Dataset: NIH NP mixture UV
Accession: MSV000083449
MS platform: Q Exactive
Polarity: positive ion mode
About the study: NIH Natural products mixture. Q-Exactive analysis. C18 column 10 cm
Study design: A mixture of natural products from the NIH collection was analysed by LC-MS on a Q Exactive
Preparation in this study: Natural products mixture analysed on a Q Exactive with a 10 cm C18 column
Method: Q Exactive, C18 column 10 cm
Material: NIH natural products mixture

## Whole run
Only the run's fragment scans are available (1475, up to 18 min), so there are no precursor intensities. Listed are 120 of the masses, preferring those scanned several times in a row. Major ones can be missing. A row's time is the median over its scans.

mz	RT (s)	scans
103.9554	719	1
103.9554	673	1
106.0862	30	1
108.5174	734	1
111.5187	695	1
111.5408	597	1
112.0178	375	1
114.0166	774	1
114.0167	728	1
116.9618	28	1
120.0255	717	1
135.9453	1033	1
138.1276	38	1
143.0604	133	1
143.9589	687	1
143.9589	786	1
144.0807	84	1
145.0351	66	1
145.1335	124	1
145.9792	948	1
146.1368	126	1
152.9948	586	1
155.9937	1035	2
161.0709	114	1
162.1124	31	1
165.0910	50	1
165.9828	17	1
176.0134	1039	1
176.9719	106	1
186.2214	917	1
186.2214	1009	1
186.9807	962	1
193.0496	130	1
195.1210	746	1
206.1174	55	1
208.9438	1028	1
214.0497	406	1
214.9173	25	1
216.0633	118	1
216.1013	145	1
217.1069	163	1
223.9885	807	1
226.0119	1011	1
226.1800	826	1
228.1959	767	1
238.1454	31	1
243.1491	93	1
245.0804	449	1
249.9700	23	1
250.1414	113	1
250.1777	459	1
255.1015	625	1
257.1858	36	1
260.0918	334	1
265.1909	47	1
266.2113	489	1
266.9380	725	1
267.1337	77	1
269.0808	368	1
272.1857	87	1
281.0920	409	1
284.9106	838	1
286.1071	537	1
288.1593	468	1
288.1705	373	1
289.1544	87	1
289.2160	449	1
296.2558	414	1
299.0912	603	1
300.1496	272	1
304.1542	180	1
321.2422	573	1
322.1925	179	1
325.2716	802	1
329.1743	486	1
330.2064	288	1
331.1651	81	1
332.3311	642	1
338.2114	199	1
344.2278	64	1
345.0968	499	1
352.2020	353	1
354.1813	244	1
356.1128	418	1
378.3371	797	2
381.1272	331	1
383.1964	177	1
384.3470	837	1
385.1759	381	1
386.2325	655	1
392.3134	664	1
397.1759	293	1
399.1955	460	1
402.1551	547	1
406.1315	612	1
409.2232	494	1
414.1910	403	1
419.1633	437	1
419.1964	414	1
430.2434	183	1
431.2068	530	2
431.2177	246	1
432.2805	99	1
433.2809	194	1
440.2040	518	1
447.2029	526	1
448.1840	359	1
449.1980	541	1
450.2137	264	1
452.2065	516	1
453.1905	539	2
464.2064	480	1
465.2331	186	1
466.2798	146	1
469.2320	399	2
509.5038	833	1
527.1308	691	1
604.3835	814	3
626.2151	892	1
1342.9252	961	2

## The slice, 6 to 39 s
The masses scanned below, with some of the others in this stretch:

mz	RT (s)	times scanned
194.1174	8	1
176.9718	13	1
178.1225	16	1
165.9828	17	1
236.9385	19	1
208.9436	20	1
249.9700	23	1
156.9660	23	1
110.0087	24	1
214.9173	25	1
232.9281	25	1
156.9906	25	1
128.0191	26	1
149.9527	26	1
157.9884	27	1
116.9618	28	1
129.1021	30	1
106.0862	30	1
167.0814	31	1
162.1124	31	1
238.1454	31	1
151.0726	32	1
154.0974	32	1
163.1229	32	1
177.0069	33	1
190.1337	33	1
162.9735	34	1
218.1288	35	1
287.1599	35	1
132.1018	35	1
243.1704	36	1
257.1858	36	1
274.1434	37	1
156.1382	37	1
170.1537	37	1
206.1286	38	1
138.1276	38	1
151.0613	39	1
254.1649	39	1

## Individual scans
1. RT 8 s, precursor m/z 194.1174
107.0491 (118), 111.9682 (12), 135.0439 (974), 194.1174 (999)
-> Ion formula C11H16NO2+; adduct and structure open.
Peak formulas, by exact mass: 194.1174 C11H16NO2+ precursor | 135.0439 C8H7O2+ (C3H9N lost) | 107.0491 C7H7O+ (C4H9NO lost)

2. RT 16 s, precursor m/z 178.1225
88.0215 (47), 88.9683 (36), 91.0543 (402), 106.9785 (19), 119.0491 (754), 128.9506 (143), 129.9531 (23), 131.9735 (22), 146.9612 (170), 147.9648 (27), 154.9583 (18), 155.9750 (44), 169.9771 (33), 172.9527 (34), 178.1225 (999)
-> Ion formula C11H16NO+; adduct and structure open.
Peak formulas, by exact mass: 178.1225 C11H16NO+ precursor | 119.0491 C8H7O+ (C3H9N lost) | 91.0543 C7H7+ (C4H9NO lost)

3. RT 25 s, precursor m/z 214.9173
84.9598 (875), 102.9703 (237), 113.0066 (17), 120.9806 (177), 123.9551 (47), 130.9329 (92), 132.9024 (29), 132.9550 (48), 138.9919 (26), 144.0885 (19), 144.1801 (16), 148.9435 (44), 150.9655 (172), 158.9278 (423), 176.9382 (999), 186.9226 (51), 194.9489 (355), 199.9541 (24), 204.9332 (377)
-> Reads as inorganic or metal-containing ion.

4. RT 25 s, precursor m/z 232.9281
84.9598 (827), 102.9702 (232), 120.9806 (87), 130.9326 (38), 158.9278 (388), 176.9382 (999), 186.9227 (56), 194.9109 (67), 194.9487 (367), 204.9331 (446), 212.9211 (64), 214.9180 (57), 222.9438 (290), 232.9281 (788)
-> Reads as inorganic or metal-containing ion.

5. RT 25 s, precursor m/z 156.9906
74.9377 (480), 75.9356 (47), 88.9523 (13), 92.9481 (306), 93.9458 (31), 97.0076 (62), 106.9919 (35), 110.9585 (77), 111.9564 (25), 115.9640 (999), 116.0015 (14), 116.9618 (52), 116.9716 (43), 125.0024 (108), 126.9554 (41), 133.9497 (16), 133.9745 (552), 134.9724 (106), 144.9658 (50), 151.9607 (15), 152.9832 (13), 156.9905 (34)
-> Reads as inorganic or metal-containing ion.

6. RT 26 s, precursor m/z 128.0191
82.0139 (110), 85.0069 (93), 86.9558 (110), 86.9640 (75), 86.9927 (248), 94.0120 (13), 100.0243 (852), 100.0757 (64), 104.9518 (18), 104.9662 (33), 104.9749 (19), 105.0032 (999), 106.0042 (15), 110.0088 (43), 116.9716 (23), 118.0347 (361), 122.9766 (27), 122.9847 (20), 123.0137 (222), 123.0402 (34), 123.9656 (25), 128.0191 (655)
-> Likely magnesium adduct ion: MgC3H6NO3+.

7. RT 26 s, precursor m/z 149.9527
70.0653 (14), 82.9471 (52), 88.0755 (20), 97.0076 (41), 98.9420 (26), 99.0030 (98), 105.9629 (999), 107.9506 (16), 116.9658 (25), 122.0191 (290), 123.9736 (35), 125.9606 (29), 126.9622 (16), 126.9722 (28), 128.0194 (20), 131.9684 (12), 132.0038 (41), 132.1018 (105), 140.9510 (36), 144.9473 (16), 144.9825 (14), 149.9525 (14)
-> Reads as inorganic or metal-containing ion.

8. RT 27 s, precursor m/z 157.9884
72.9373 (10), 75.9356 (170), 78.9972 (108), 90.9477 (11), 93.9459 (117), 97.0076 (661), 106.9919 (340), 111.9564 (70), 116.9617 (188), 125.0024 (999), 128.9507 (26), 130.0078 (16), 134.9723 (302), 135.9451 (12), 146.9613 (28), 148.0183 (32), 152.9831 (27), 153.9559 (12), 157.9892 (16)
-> Likely calcium adduct ion: CaC5H5NONa+.

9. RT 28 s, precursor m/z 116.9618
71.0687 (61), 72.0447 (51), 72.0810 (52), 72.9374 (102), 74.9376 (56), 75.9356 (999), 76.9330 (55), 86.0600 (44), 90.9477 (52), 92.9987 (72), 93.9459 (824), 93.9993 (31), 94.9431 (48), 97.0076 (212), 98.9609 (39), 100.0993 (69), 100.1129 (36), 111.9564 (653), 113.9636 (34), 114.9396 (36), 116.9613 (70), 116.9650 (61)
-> Reads as inorganic or metal-containing ion.

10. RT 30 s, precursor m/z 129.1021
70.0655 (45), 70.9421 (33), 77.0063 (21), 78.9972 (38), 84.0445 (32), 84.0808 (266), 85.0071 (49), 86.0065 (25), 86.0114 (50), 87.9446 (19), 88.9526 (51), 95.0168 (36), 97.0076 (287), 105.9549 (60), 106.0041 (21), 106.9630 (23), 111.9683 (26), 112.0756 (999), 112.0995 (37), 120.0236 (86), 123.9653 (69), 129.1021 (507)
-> Tentatively 4-Piperidinecarboxamide, NC(=O)C1CCNCC1 (C6H12N2O, [M+H]+). Class: Piperidines.
Peak formulas, by exact mass: 129.1021 C6H13N2O+ precursor | 112.0756 C6H10NO+ (NH3 lost) | 84.0808 C5H10N+ (CH3NO lost) | 70.0655 C4H8N+ (C2H5NO lost)
Possible structures for C6H12N2O [M+H]+ (probability): 4-Piperidinecarboxamide, NC(=O)C1CCNCC1 0.58 | Nipecotamide, NC(=O)C1CCCNC1 0.11 | not listed 0.31

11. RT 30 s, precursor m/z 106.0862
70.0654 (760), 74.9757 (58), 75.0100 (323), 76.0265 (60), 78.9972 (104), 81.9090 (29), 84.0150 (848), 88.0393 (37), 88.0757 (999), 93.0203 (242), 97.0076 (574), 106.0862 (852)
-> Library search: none. Formula: undetermined. Neutral losses: H2O to 88.0757, 2 H2O to 70.0654.

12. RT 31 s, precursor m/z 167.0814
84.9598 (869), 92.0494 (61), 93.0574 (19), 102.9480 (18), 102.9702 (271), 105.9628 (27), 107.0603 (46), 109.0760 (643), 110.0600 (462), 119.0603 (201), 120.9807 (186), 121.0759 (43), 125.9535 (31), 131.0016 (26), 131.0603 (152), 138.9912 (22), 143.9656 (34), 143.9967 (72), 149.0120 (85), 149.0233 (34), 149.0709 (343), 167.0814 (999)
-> Ion C8H11N2O2+, likely [M+H]+ of C8H10N2O2; structure open.
Peak formulas, by exact mass: 167.0814 C8H11N2O2+ precursor | 149.0709 C8H9N2O+ (H2O lost) | 131.0603 C8H7N2+ (2 H2O lost) | 121.0759 C7H9N2+ (CH2O2 lost) | 119.0603 C7H7N2+ (CH4O2 lost) | 110.0600 C6H8NO+ (C2H3NO lost) | 109.0760 C6H9N2+ (C2H2O2 lost) | 107.0603 C6H7N2+ (C2H4O2 lost) | 92.0494 C6H6N+ (C2H5NO2 lost)

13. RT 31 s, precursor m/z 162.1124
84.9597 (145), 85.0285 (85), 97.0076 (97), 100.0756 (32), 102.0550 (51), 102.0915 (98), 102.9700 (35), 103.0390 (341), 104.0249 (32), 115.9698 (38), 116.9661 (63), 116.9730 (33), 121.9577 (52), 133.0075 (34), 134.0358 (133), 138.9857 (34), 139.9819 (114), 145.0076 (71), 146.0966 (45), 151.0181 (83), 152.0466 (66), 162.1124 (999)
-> Ion formula C7H16NO3+; adduct and structure open.

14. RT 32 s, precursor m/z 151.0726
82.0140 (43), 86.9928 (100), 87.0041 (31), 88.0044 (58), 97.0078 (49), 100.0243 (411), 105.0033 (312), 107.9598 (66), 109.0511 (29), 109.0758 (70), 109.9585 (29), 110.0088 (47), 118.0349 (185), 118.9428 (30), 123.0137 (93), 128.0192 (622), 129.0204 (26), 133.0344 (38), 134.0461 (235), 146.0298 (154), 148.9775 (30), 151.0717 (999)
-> Tentative composition C5H7N6+. Some main peaks are unassigned, so the spectrum may be mixed.

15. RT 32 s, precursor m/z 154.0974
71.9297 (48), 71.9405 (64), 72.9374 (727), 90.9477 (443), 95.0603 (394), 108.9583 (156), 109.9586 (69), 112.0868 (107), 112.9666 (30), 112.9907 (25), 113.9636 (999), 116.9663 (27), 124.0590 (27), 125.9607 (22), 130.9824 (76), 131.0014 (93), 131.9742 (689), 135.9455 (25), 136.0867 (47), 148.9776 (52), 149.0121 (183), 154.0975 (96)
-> Ion C7H12N3O+, likely [M+H]+ of C7H11N3O; structure open. Some main peaks are unassigned, so the spectrum may be mixed.

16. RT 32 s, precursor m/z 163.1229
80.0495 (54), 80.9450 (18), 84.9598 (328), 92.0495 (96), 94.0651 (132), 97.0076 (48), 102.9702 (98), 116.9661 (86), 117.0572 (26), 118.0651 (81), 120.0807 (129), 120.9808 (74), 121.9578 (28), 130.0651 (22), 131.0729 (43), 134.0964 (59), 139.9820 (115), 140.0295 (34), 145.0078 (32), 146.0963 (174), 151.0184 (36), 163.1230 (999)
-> Ion formula C10H15N2+; adduct and structure open. Possibly formed in the source.

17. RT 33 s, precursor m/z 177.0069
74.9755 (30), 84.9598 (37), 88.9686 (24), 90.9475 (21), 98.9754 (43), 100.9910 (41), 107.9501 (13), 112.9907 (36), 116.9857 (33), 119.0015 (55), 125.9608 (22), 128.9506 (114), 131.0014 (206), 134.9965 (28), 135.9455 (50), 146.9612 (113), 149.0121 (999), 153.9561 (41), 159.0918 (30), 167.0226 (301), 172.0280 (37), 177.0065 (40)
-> Reads as metal adduct ion.

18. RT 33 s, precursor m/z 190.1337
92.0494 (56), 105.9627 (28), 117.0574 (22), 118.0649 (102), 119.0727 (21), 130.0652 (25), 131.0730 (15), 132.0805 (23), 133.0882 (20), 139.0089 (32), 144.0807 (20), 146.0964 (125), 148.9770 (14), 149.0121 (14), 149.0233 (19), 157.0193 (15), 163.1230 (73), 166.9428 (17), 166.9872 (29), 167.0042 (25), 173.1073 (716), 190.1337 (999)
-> Ion C11H16N3+, likely [M+H]+ of C11H15N3; structure open.
Peak formulas, by exact mass: 190.1337 C11H16N3+ precursor | 173.1073 C11H13N2+ (NH3 lost) | 163.1230 C10H15N2+ (HCN lost) | 146.0964 C10H12N+ (CH4N2 lost) | 118.0649 C8H8N+ (C3H8N2 lost) | 92.0494 C6H6N+ (C5H10N2 lost)
Possible structures for C11H15N3 [M+H]+ (probability): N=CN1CCCCC1c1cccnc1 (in silico) 0.17 | not listed 0.83

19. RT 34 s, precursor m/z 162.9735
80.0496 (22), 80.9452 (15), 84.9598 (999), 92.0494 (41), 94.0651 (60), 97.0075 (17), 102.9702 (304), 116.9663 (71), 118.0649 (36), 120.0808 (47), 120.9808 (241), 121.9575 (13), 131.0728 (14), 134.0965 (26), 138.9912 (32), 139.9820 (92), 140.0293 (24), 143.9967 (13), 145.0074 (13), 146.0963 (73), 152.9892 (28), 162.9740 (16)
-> Likely calcium adduct ion: CaC3H7O3S+.

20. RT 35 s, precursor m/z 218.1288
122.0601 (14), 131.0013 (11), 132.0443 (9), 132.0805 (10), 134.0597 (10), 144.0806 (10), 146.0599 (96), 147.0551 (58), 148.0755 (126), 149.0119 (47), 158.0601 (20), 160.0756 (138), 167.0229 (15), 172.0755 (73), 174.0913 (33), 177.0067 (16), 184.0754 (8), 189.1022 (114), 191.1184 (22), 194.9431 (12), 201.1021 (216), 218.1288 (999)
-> Ion C12H16N3O+, likely [M+H]+ of C12H15N3O; structure open.
Peak formulas, by exact mass: 218.1288 C12H16N3O+ precursor | 201.1021 C12H13N2O+ (NH3 lost) | 191.1184 C11H15N2O+ (HCN lost) | 189.1022 C11H13N2O+ (CH3N lost) | 174.0913 C11H12NO+ (CH4N2 lost) | 172.0755 C11H10NO+ (CH6N2 lost) | 160.0756 C10H10NO+ (C2H6N2 lost) | 158.0601 C10H8NO+ (C2H8N2 lost) | 148.0755 C9H10NO+ (C3H6N2 lost) | 147.0551 C8H7N2O+ (C4H9N lost) | 146.0599 C9H8NO+ (C3H8N2 lost) | 144.0806 C10H10N+ (C2H6N2O lost) | 134.0597 C8H8NO+ (C4H8N2 lost) | 132.0805 C9H10N+ (C3H6N2O lost) | 132.0443 C8H6NO+ (C4H10N2 lost) | 122.0601 C7H8NO+ (C5H8N2 lost)
Possible structures for C12H15N3O [M+H]+ (probability): N=CN1CC2CC(C1)c1cccc(=O)n1C2 (in silico) 0.14 | not listed 0.86

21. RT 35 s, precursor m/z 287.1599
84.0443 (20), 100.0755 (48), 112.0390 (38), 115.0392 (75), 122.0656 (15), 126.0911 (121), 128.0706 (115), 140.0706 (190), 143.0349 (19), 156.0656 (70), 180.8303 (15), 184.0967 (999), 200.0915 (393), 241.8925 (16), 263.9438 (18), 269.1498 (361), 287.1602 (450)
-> Ion C13H23N2O5+, likely [M+H]+ of C13H22N2O5; structure open.
Peak formulas, by exact mass: 287.1602 C13H23N2O5+ precursor | 269.1498 C13H21N2O4+ (H2O lost) | 200.0915 C9H14NO4+ (C4H9NO lost) | 184.0967 C9H14NO3+ | 156.0656 C7H10NO3+ | 140.0706 C7H10NO2+ | 128.0706 C6H10NO2+ | 126.0911 C7H12NO+ | 115.0392 C5H7O3+ | 100.0755 C5H10NO+

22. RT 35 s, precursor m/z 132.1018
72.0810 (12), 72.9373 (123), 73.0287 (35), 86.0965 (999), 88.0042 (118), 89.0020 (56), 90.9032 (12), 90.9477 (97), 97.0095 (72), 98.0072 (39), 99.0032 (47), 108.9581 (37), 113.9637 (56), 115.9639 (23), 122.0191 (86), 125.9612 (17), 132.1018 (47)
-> Ion C6H14NO2+, likely [M+H]+ of C6H13NO2; structure open. Class: Carboxylic acids and derivatives.
Peak formulas, by exact mass: 132.1018 C6H14NO2+ precursor | 86.0965 C5H12N+ (CH2O2 lost)
Possible structures for C6H13NO2 [M+H]+ (probability): Leucine, CC(C)CC(N)C(=O)O 0.28 | Isoleucine, CCC(C)C(N)C(=O)O 0.12 | Norleucine, CCCCC(N)C(=O)O 0.05 | not listed 0.55

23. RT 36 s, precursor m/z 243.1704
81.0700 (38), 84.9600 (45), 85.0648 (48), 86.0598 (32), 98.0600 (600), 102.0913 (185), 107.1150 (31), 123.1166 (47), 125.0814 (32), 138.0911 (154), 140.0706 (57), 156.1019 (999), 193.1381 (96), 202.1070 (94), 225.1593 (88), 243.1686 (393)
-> Tentative composition C12H23N2O3+.
Peak formulas, by exact mass: 243.1686 C12H23N2O3+ precursor | 225.1593 C12H21N2O2+ (H2O lost) | 156.1019 C8H14NO2+ (C4H9NO lost) | 140.0706 C7H10NO2+ | 138.0911 C8H12NO+ | 123.1166 C9H15+ | 102.0913 C5H12NO+ | 98.0600 C5H8NO+ | 85.0648 C5H9O+

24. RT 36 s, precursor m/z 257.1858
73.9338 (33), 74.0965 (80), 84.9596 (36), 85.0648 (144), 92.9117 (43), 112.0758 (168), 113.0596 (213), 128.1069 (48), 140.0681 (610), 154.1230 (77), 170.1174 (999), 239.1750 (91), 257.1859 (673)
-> Ion C13H25N2O3+, likely [M+H]+ of C13H24N2O3; structure open.
Peak formulas, by exact mass: 257.1859 C13H25N2O3+ precursor | 239.1750 C13H23N2O2+ (H2O lost) | 170.1174 C9H16NO2+ (C4H9NO lost) | 154.1230 C9H16NO+ | 128.1069 C7H14NO+ | 113.0596 C6H9O2+ | 112.0758 C6H10NO+ | 85.0648 C5H9O+ | 74.0965 C4H12N+
Possible structures for C13H24N2O3 [M+H]+ (probability): CC(=O)CCCC(=O)NCCCCCNC(C)=O (in silico) 0.10 | not listed 0.90

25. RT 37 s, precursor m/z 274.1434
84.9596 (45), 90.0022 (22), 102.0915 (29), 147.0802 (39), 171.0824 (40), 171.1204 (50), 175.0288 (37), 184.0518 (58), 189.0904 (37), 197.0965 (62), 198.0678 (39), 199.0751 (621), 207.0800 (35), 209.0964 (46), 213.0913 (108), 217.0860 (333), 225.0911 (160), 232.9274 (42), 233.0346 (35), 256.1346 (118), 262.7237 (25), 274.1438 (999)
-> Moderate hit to O-Desmethyl Galanthamine, CN1CCC23C=CC(O)CC2Oc2c(O)ccc(c23)C1; C16H19NO3 as [M+H]+. The formula is firmer than the structure. Class: Alkaloids and derivatives > Amaryllidaceae alkaloids.
Peak formulas, by exact mass: 274.1438 C16H20NO3+ precursor | 225.0911 C15H13O2+ | 217.0860 C13H13O3+ (C3H7N lost) | 213.0913 C14H13O2+ (C2H7NO lost) | 209.0964 C15H13O+ | 207.0800 C15H11O+ | 199.0751 C13H11O2+ (C3H9NO lost) | 197.0965 C14H13O+ (C2H7NO2 lost) | 189.0904 C12H13O2+ (C4H7NO lost) | 147.0802 C10H11O+

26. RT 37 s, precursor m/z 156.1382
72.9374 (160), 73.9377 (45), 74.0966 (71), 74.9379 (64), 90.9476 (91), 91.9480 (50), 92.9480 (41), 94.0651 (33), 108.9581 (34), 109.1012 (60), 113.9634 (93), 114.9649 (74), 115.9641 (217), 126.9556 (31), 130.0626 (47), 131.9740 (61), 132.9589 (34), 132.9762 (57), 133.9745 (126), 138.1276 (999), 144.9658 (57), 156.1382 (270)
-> Ion formula C9H18NO+; adduct and structure open.
Peak formulas, by exact mass: 156.1382 C9H18NO+ precursor | 138.1276 C9H16N+ (H2O lost) | 109.1012 C8H13+ (CH5NO lost) | 74.0966 C4H12N+ (C5H6O lost)

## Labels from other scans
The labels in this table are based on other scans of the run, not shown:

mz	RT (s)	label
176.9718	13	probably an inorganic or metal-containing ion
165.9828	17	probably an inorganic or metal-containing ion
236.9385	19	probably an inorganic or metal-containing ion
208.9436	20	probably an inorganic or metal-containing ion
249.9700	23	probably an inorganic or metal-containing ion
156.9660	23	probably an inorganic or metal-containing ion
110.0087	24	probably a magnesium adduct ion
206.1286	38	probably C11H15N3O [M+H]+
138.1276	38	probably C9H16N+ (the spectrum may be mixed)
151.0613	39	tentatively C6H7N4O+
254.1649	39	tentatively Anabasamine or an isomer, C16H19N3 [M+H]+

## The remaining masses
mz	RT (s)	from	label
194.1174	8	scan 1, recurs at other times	C11H16NO2+ (perhaps background, or a peak's tail)
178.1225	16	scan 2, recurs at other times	C11H16NO+ (perhaps background, or a peak's tail)
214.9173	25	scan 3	probably an inorganic or metal-containing ion
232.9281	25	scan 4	probably an inorganic or metal-containing ion
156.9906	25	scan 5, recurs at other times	probably an inorganic or metal-containing ion (perhaps background, or a peak's tail)
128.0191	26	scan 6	probably a magnesium adduct ion
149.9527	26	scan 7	probably an inorganic or metal-containing ion
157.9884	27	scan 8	probably a calcium adduct ion
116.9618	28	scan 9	probably an inorganic or metal-containing ion
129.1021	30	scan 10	tentatively 4-Piperidinecarboxamide, C6H12N2O [M+H]+
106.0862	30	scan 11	unlabelled
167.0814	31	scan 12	probably C8H10N2O2 [M+H]+
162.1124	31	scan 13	probably C7H16NO3+
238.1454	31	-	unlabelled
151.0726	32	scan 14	tentatively C5H7N6+ (the spectrum may be mixed)
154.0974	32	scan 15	probably C7H11N3O [M+H]+ (the spectrum may be mixed)
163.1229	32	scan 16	probably C10H15N2+
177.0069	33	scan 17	probably a metal adduct ion
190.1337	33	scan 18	probably C11H15N3 [M+H]+
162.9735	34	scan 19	probably a calcium adduct ion
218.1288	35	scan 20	probably C12H15N3O [M+H]+
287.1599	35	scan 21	probably C13H22N2O5 [M+H]+
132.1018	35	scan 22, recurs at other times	probably C6H13NO2 [M+H]+ (perhaps background, or a peak's tail)
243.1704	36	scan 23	tentatively C12H23N2O3+
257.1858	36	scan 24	probably C13H24N2O3 [M+H]+
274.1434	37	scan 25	tentatively O-Desmethyl Galanthamine or an isomer, C16H19NO3 [M+H]+
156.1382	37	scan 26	C9H18NO+
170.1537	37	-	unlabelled